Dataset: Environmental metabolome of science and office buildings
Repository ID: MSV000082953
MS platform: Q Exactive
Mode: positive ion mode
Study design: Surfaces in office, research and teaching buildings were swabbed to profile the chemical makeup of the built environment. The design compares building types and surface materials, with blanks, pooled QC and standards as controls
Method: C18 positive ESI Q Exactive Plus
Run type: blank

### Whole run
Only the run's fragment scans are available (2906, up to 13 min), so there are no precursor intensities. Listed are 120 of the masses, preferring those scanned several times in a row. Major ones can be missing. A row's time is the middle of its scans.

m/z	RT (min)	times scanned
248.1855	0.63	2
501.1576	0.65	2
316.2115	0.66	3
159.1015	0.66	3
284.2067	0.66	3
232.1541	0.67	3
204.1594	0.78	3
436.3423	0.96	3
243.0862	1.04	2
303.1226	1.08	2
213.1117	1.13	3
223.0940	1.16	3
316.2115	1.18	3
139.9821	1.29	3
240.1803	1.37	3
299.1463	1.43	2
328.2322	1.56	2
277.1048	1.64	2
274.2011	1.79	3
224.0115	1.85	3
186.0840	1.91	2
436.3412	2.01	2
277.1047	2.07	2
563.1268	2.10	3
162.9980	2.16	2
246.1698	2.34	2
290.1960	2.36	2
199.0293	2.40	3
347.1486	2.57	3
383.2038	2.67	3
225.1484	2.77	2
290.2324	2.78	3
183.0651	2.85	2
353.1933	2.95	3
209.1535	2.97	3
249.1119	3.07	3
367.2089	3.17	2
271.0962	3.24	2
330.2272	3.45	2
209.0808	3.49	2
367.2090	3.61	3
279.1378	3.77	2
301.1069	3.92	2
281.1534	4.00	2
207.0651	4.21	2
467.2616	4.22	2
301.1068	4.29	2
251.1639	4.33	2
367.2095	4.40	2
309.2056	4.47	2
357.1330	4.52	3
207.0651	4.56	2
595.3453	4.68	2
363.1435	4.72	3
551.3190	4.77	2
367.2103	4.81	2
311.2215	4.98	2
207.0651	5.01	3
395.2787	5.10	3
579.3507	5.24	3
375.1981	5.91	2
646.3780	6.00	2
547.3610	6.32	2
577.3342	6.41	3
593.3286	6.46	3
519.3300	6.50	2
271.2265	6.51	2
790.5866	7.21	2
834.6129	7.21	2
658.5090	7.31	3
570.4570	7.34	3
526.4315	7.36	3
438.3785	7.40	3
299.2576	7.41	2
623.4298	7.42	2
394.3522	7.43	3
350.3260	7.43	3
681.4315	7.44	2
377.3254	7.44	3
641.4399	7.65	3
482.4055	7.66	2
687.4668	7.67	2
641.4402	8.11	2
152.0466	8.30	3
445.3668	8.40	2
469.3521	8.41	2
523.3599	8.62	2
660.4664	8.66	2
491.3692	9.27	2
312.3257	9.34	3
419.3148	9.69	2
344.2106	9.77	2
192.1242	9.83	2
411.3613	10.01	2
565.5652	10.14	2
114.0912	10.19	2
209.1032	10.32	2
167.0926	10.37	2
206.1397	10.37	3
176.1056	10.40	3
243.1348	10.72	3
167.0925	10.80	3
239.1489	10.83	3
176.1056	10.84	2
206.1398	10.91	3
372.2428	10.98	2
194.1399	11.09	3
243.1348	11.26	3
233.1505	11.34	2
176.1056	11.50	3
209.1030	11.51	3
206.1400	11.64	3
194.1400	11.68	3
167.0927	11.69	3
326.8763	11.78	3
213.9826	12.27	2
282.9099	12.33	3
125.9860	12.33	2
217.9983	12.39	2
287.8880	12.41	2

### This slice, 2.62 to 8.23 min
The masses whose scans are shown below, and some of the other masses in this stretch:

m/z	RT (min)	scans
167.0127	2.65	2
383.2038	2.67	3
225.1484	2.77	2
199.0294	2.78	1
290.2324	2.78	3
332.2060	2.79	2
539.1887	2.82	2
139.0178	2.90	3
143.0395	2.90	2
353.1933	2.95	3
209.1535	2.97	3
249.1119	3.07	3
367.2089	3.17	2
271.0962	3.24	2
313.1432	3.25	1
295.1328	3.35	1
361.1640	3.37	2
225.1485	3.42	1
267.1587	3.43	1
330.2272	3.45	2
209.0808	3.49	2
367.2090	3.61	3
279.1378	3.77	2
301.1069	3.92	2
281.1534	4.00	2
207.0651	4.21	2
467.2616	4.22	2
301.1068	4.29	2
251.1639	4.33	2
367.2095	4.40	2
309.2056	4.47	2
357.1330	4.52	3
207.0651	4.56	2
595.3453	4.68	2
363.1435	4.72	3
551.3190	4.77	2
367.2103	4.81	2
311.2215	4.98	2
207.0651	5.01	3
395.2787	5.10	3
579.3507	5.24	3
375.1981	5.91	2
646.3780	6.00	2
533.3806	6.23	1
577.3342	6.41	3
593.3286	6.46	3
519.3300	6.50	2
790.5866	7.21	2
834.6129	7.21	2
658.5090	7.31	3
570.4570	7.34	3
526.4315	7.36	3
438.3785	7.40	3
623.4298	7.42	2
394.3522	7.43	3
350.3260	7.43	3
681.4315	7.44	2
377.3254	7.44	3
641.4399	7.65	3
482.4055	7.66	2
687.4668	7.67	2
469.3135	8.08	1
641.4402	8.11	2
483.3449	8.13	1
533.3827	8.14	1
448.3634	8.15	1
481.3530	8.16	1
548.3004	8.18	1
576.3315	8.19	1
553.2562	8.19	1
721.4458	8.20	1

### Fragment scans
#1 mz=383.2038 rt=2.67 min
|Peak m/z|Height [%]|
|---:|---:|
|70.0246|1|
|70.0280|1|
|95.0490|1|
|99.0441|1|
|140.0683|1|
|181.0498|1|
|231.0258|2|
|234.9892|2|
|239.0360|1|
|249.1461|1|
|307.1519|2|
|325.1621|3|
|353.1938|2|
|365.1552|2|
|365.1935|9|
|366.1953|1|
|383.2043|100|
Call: Likely formula C18H32O7 ([M+Na]+, ion C18H32NaO7+). Confidence 0.75.
Annotated peaks: 383.2043: precursor; 365.1935: C18H30NaO6+ loss of H2O; 353.1938: C17H30NaO6+ loss of CH2O; 325.1621: C15H26NaO6+ loss of C3H6O; 307.1519: C15H24NaO5+ loss of C3H8O2; 249.1461: C13H22NaO3+ loss of C5H10O4; 181.0498: C9H9O4+; 99.0441: C5H7O2+; 95.0490: C6H7O+

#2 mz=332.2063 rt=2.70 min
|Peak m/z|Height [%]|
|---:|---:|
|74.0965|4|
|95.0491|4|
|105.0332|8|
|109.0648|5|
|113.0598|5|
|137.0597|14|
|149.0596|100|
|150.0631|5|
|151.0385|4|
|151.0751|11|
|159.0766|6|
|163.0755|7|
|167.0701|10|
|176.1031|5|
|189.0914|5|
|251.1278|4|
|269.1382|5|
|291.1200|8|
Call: Tentative composition C16H30NO6+. This scan alone may not settle the call. Confidence 0.72.
Annotated peaks: 269.1382: C14H21O5+; 251.1278: C14H19O4+; 167.0701: C9H11O3+; 163.0755: C10H11O2+; 151.0751: C9H11O2+; 149.0596: C9H9O2+; 137.0597: C8H9O2+; 113.0598: C6H9O2+; 109.0648: C7H9O+; 105.0332: C7H5O+; 95.0491: C6H7O+

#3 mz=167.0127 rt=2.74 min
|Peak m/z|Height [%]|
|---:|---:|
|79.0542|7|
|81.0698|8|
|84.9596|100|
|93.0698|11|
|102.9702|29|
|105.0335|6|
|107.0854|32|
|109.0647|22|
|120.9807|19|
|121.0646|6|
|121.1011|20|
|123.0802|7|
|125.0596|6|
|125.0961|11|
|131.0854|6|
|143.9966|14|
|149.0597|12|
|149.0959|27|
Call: Reads as inorganic or metal-containing ion. This scan alone may not settle the call. Confidence 0.78.

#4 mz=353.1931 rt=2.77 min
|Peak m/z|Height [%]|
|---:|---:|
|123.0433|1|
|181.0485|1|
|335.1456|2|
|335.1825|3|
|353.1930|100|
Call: Likely formula C17H30O6 ([M+Na]+, ion C17H30NaO6+). Confidence 0.82.
Annotated peaks: 353.1930: precursor; 335.1825: C17H28NaO5+ loss of H2O; 181.0485: C9H9O4+; 123.0433: C7H7O2+

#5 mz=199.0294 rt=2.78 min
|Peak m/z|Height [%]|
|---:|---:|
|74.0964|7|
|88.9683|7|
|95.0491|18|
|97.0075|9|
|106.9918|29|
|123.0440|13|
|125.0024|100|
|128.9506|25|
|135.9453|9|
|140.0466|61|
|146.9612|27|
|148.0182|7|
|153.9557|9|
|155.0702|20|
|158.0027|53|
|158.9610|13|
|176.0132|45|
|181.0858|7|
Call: Low-mass fragments fit 123.0440 C7H7O2+. No confident formula. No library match.

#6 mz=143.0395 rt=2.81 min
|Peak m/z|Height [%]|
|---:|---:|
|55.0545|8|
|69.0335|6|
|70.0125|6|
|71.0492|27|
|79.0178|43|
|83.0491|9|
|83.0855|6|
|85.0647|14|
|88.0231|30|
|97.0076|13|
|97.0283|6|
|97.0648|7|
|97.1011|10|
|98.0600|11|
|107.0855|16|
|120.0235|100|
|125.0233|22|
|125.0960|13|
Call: Low-mass fragments fit 98.0600 C5H8NO+, 97.0648 C6H9O+, 83.0491 C5H7O+, 71.0492 C4H7O+, 69.0335 C4H5O+. No confident formula. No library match.

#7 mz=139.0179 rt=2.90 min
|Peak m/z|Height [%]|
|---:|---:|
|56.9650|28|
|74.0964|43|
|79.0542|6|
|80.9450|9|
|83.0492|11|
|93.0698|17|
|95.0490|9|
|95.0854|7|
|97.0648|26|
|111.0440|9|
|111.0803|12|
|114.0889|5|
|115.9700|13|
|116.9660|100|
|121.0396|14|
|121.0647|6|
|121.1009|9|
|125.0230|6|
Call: No confident formula. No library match.

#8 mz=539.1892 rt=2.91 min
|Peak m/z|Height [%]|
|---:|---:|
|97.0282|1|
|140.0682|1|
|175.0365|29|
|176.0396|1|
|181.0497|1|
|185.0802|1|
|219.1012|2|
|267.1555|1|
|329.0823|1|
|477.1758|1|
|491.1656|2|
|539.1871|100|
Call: Tentative composition C27H32NaO10+. Confidence 0.67.
Possible structures for C27H32O10 [M+Na]+ (probability): COc1cc(C(O)C(CO)Oc2ccc(C(O)C(CO)c3ccc(O)c(OC)c3)cc2OC)ccc1O: 0.29; other: 0.71
Annotated peaks: 539.1871: precursor; 491.1656: C26H28NaO8+ loss of CH4O2; 219.1012: C13H15O3+; 185.0802: C9H13O4+; 175.0365: C8H8NaO3+

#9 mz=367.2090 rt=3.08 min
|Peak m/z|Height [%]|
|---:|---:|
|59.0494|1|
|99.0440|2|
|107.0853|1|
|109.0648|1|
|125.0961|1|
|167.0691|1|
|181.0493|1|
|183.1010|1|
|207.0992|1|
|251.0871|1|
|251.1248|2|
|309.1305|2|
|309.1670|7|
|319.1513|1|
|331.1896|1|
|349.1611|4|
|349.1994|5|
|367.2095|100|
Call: Likely formula C18H32O6 ([M+Na]+, ion C18H32NaO6+). Confidence 0.91.
Annotated peaks: 367.2095: precursor; 349.1994: C18H30NaO5+ loss of H2O; 309.1670: C15H26NaO5+ loss of C3H6O; 309.1305: C14H22NaO6+ loss of C4H10; 251.1248: C12H20NaO4+ loss of C6H12O2; 207.0992: C10H16NaO3+ loss of C8H16O3; 183.1010: C10H15O3+ loss of C8H17NaO3; 181.0493: C9H9O4+; 109.0648: C7H9O+; 107.0853: C8H11+; 99.0440: C5H7O2+; 59.0494: C3H7O+

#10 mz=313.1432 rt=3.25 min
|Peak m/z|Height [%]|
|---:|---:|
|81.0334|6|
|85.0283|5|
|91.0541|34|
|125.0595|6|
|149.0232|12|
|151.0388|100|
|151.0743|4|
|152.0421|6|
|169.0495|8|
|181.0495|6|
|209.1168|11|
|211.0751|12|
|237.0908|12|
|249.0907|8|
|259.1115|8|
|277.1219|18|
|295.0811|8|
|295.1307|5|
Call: The ion is C19H21O4+. Confidence 0.99.
Annotated peaks: 277.1219: C19H17O2+ loss of 2 H2O; 259.1115: C19H15O+ loss of 3 H2O; 249.0907: C17H13O2+; 237.0908: C16H13O2+ loss of C3H8O2; 211.0751: C14H11O2+ loss of C5H10O2; 209.1168: C12H17O3+ loss of C7H4O; 181.0495: C9H9O4+ loss of C10H12; 169.0495: C8H9O4+ loss of C11H12; 151.0388: C8H7O3+ loss of C11H14O; 149.0232: C8H5O3+ loss of C11H16O; 125.0595: C7H9O2+ loss of C12H12O2; 91.0541: C7H7+; 85.0283: C4H5O2+; 81.0334: C5H5O+

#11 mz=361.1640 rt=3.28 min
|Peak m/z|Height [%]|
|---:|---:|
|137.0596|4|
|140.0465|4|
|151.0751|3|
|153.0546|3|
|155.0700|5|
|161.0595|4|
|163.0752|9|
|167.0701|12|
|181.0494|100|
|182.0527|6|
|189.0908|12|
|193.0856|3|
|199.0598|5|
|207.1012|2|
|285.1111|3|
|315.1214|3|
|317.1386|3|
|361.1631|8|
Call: The ion is C20H25O6+. Confidence 0.99.
Annotated peaks: 361.1631: precursor; 199.0598: C9H11O5+ loss of C11H14O; 189.0908: C12H13O2+ loss of C8H12O4; 181.0494: C9H9O4+ loss of C11H16O2; 167.0701: C9H11O3+ loss of C11H14O3; 163.0752: C10H11O2+ loss of C10H14O4; 155.0700: C8H11O3+

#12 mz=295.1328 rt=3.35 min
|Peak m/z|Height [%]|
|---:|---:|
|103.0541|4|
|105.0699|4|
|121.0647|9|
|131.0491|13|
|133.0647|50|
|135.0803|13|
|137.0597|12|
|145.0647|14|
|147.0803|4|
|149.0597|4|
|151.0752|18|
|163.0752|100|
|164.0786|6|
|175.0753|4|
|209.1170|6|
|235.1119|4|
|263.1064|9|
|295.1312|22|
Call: The ion is C19H19O3+. Confidence 0.99.
Annotated peaks: 295.1312: precursor; 263.1064: C18H15O2+ loss of CH4O; 235.1119: C17H15O+ loss of C2H4O2; 175.0753: C11H11O2+ loss of C8H8O; 163.0752: C10H11O2+ loss of C9H8O; 151.0752: C9H11O2+ loss of C10H8O; 147.0803: C10H11O+ loss of C9H8O2; 145.0647: C10H9O+ loss of C9H10O2; 137.0597: C8H9O2+ loss of C11H10O; 135.0803: C9H11O+ loss of C10H8O2; 133.0647: C9H9O+ loss of C10H10O2; 131.0491: C9H7O+ loss of C10H12O2; 121.0647: C8H9O+ loss of C11H10O2; 105.0699: C8H9+ loss of C11H10O3; 103.0541: C8H7+ loss of C11H12O3

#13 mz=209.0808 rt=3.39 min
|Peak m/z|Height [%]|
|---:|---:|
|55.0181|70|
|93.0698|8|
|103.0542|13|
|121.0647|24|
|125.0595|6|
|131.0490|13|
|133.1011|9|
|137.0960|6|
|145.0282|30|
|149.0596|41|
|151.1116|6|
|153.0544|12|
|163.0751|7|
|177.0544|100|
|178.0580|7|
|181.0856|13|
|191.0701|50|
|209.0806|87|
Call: Level 3: C11H12O4 | [M+H]+ | Sinapaldehyde or isomer | COc1cc(C=CC=O)cc(OC)c1O.
Annotated peaks: 209.0806: precursor; 191.0701: C11H11O3+ loss of H2O; 177.0544: C10H9O3+ loss of CH4O; 153.0544: C8H9O3+ loss of C3H4O; 149.0596: C9H9O2+ loss of C2H4O2; 145.0282: C9H5O2+; 131.0490: C9H7O+ loss of C2H6O3; 121.0647: C8H9O+ loss of C3H4O3; 103.0542: C8H7+ loss of C3H6O4; 93.0698: C7H9+ loss of C4H4O4; 55.0181: C3H3O+ loss of C8H10O3

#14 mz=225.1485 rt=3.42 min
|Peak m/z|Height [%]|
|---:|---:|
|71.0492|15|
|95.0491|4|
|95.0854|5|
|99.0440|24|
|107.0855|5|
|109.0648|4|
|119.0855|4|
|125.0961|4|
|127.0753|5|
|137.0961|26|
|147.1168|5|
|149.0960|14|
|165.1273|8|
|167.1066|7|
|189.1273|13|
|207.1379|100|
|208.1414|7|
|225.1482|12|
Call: The ion is C13H21O3+. Confidence 1.00.
Annotated peaks: 225.1482: precursor; 207.1379: C13H19O2+ loss of H2O; 189.1273: C13H17O+ loss of 2 H2O; 167.1066: C10H15O2+ loss of C3H6O; 165.1273: C11H17O+ loss of C2H4O2; 149.0960: C10H13O+ loss of C3H8O2; 147.1168: C11H15+ loss of C2H6O3; 137.0961: C9H13O+ loss of C4H8O2; 127.0753: C7H11O2+ loss of C6H10O; 119.0855: C9H11+ loss of C4H10O3; 109.0648: C7H9O+ loss of C6H12O2; 107.0855: C8H11+ loss of C5H10O3; 99.0440: C5H7O2+ loss of C8H14O; 95.0854: C7H11+ loss of C6H10O3; 95.0491: C6H7O+ loss of C7H14O2; 71.0492: C4H7O+ loss of C9H14O2

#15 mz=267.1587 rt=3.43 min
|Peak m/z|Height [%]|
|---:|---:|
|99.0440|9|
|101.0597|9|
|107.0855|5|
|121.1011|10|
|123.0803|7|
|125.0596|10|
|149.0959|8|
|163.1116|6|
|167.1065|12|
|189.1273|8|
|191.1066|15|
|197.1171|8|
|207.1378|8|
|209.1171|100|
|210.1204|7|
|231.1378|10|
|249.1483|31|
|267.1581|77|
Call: The ion is C15H23O4+. Confidence 1.00.
Annotated peaks: 267.1581: precursor; 249.1483: C15H21O3+ loss of H2O; 231.1378: C15H19O2+ loss of 2 H2O; 209.1171: C12H17O3+ loss of C3H6O; 207.1378: C13H19O2+ loss of C2H4O2; 197.1171: C11H17O3+ loss of C4H6O; 191.1066: C12H15O2+ loss of C3H8O2; 189.1273: C13H17O+ loss of C2H6O3; 167.1065: C10H15O2+ loss of C5H8O2; 163.1116: C11H15O+ loss of C4H8O3; 149.0959: C10H13O+ loss of C5H10O3; 125.0596: C7H9O2+ loss of C8H14O2; 123.0803: C8H11O+ loss of C7H12O3; 121.1011: C9H13+ loss of C6H10O4; 107.0855: C8H11+ loss of C7H12O4; 101.0597: C5H9O2+ loss of C10H14O2; 99.0440: C5H7O2+ loss of C10H16O2

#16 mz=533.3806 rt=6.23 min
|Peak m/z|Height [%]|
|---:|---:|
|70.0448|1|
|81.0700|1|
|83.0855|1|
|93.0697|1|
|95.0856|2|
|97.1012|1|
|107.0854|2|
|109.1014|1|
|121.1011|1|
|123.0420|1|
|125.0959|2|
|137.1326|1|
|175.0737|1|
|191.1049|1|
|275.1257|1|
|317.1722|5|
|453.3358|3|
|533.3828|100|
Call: Likely formula C30H54O6 ([M+Na]+, ion C30H54NaO6+). Confidence 0.77.
Annotated peaks: 533.3828: precursor; 317.1722: C17H26NaO4+; 275.1257: C14H20NaO4+; 191.1049: C10H16NaO2+; 175.0737: C9H12NaO2+; 137.1326: C10H17+; 123.0420: C5H8NaO2+; 121.1011: C9H13+; 109.1014: C8H13+; 107.0854: C8H11+; 97.1012: C7H13+; 95.0856: C7H11+; 93.0697: C7H9+; 83.0855: C6H11+; 81.0700: C6H9+

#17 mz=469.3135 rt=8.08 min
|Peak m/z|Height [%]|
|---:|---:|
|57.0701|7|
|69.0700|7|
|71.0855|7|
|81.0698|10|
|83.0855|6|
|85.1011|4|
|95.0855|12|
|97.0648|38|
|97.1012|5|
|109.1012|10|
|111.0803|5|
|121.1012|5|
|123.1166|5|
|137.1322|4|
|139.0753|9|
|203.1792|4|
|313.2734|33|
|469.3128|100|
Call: Tentative composition C24H46NaO7+. Confidence 0.59.
Annotated peaks: 469.3128: precursor; 313.2734: C19H37O3+ loss of C5H9NaO4; 203.1792: C15H23+; 139.0753: C8H11O2+; 137.1322: C10H17+; 123.1166: C9H15+; 121.1012: C9H13+; 111.0803: C7H11O+; 109.1012: C8H13+; 97.1012: C7H13+; 97.0648: C6H9O+; 95.0855: C7H11+; 85.1011: C6H13+; 83.0855: C6H11+; 81.0698: C6H9+; 71.0855: C5H11+; 69.0700: C5H9+; 57.0701: C4H9+

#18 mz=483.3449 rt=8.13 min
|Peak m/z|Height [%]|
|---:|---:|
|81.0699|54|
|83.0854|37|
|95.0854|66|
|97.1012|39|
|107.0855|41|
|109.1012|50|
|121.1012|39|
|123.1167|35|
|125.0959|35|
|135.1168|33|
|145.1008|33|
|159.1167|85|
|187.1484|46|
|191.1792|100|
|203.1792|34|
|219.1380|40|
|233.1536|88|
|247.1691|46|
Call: Tentative composition C29H48NaO4+. Another ion of the same compound would help confirm this. Confidence 0.82.
Annotated peaks: 247.1691: C16H23O2+; 233.1536: C15H21O2+; 219.1380: C14H19O2+; 203.1792: C15H23+; 191.1792: C14H23+; 187.1484: C14H19+; 159.1167: C12H15+; 145.1008: C11H13+; 135.1168: C10H15+; 123.1167: C9H15+; 121.1012: C9H13+; 109.1012: C8H13+; 107.0855: C8H11+; 97.1012: C7H13+; 95.0854: C7H11+; 83.0854: C6H11+; 81.0699: C6H9+

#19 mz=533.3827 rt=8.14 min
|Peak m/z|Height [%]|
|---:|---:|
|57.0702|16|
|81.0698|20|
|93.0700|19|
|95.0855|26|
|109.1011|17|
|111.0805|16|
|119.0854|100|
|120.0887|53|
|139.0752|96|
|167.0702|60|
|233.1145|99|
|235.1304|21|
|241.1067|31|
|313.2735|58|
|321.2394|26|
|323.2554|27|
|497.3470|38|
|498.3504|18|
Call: Low-mass fragments fit 119.0854 C9H11+, 111.0805 C7H11O+, 109.1011 C8H13+, 95.0855 C7H11+, 93.0700 C7H9+, 81.0698 C6H9+, 57.0702 C4H9+. No confident formula. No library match.

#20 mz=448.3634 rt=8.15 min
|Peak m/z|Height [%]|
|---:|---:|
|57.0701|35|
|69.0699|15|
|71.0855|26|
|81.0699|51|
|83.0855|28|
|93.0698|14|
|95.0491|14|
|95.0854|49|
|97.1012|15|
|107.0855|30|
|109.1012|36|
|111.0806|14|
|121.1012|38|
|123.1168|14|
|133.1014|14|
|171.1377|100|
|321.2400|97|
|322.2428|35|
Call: Tentative composition C24H50NO6+. Another ion of the same compound would help confirm this. Confidence 0.80.
Annotated peaks: 171.1377: C10H19O2+; 133.1014: C10H13+; 123.1168: C9H15+; 121.1012: C9H13+; 111.0806: C7H11O+; 109.1012: C8H13+; 107.0855: C8H11+; 97.1012: C7H13+; 95.0854: C7H11+; 95.0491: C6H7O+; 93.0698: C7H9+; 83.0855: C6H11+; 81.0699: C6H9+; 71.0855: C5H11+; 69.0699: C5H9+; 57.0701: C4H9+

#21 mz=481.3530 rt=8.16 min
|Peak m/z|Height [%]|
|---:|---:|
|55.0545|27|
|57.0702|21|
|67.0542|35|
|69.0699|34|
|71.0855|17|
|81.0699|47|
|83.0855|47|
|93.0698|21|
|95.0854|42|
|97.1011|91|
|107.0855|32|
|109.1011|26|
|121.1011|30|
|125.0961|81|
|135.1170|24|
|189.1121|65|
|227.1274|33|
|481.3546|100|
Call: Tentative composition C28H49O6+. Confidence 0.81.
Annotated peaks: 481.3546: precursor; 227.1274: C12H19O4+; 189.1121: C9H17O4+; 135.1170: C10H15+; 121.1011: C9H13+; 109.1011: C8H13+; 107.0855: C8H11+; 97.1011: C7H13+; 95.0854: C7H11+; 93.0698: C7H9+; 83.0855: C6H11+; 81.0699: C6H9+; 71.0855: C5H11+; 69.0699: C5H9+; 67.0542: C5H7+; 57.0702: C4H9+; 55.0545: C4H7+

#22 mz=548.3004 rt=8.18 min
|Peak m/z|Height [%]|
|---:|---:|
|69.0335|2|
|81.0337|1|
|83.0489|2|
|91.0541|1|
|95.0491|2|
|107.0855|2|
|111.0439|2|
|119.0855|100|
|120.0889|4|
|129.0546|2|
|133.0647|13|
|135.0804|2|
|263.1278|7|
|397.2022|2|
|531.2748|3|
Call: Formula candidates: C33H42NO6+ 0.89. If C33H42NO6+: assigned product ions: 263.1278 C15H19O4+, 133.0647 C9H9O+, 119.0855 C9H11+. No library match.

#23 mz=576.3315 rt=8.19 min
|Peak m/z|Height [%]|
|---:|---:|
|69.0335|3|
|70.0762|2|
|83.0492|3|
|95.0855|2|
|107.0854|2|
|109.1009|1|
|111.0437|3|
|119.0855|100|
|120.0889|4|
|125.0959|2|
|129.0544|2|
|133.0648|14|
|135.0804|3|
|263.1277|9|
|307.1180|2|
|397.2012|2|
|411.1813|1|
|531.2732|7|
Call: Formula candidates: C35H46NO6+ 0.71. If C35H46NO6+: assigned ions: 531.2732 C33H39O6+, 263.1277 C15H19O4+, 133.0648 C9H9O+, 119.0855 C9H11+. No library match.

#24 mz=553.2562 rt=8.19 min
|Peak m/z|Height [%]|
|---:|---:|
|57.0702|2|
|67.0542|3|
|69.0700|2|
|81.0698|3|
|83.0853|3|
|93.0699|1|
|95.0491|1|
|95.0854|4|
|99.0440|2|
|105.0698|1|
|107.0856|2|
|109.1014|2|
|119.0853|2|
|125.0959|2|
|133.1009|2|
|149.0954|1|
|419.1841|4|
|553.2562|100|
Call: Low-mass fragments fit 133.1009 C10H13+, 119.0853 C9H11+, 109.1014 C8H13+, 107.0856 C8H11+, 105.0698 C8H9+, 99.0440 C5H7O2+, 95.0854 C7H11+, 95.0491 C6H7O+, 93.0699 C7H9+, 83.0853 C6H11+, 81.0698 C6H9+, 69.0700 C5H9+, 67.0542 C5H7+, 57.0702 C4H9+. Formula candidates: C28H42O9P+ 0.23. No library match.

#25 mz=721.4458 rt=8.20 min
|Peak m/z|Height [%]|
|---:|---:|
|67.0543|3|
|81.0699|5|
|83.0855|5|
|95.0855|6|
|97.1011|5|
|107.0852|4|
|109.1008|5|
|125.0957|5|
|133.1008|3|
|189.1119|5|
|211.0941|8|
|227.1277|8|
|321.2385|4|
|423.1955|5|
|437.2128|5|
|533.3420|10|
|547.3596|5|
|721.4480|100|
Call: Low-mass fragments fit 133.1008 C10H13+, 109.1008 C8H13+, 107.0852 C8H11+, 97.1011 C7H13+, 95.0855 C7H11+, 83.0855 C6H11+, 81.0699 C6H9+, 67.0543 C5H7+. No confident formula. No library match.

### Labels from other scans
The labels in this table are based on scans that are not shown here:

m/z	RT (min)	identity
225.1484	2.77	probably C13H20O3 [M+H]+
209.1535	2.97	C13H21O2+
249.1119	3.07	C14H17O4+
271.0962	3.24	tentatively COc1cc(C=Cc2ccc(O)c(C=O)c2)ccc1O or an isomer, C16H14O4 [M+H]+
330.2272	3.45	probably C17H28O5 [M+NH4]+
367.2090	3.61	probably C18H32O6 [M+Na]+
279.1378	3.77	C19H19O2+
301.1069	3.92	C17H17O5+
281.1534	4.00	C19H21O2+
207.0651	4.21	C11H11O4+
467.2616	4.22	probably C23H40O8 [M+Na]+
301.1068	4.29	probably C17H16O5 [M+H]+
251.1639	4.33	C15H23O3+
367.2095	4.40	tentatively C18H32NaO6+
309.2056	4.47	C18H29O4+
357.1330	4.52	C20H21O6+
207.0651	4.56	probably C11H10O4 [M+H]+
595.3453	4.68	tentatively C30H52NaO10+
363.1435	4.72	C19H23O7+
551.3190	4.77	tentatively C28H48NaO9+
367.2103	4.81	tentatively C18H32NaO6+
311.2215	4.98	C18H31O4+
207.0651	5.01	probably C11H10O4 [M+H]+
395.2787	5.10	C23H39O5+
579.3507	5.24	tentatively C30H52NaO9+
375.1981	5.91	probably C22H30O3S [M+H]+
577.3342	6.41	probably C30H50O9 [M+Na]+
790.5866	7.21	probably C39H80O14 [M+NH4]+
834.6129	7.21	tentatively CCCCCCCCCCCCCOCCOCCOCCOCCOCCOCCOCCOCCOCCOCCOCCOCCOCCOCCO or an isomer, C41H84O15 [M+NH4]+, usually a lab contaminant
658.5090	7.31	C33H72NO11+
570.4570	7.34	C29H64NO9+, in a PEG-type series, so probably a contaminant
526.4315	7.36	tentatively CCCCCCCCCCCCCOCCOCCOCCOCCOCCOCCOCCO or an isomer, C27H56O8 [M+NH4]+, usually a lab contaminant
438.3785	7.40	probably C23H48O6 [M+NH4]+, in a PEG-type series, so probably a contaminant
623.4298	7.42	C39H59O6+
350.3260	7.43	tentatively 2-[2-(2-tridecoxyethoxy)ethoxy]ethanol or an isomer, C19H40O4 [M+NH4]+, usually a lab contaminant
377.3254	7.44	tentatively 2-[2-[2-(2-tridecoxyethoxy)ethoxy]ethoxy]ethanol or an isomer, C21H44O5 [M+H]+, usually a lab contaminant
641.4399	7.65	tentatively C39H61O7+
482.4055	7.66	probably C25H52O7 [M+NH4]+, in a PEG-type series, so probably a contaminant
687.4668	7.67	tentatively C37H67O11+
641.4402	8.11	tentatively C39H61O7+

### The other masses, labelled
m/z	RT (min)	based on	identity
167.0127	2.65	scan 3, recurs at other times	probably an inorganic or metal-containing ion (perhaps background, or a peak's tail)
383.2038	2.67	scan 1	probably C18H32O7 [M+Na]+
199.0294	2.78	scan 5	unknown
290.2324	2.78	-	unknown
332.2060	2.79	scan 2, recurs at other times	tentatively C16H30NO6+ (perhaps background, or a peak's tail)
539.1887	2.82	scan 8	tentatively C27H32NaO10+
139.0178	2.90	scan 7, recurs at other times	unknown (perhaps background, or a peak's tail)
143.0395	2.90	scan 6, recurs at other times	unknown (perhaps background, or a peak's tail)
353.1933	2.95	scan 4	probably C17H30O6 [M+Na]+
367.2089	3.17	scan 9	probably C18H32O6 [M+Na]+
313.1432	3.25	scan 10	C19H21O4+
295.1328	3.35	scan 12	C19H19O3+
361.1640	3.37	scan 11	C20H25O6+
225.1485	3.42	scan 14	C13H21O3+
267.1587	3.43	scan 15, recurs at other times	C15H23O4+ (perhaps background, or a peak's tail)
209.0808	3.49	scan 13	tentatively Sinapaldehyde or an isomer, C11H12O4 [M+H]+
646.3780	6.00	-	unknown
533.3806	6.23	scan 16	probably C30H54O6 [M+Na]+
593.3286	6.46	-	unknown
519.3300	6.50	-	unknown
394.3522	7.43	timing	probably [M+NH4]+ of the molecule that gives 377.3254 (C21H44O5), usually a lab contaminant
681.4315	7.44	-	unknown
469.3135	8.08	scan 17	tentatively C24H46NaO7+
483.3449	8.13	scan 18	tentatively C29H48NaO4+
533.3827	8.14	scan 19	unknown
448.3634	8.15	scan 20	tentatively C24H50NO6+
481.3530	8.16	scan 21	tentatively C28H49O6+
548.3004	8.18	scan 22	unknown
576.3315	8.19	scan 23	unknown
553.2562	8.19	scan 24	unknown
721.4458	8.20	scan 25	unknown

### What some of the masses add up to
- At 7.44 min, 2 masses probably come from one molecule, tentatively 2-[2-[2-(2-tridecoxyethoxy)ethoxy]ethoxy]ethanol or an isomer (C21H44O5), usually a lab contaminant: 377.3254 [M+H]+ and 394.3522 [M+NH4]+.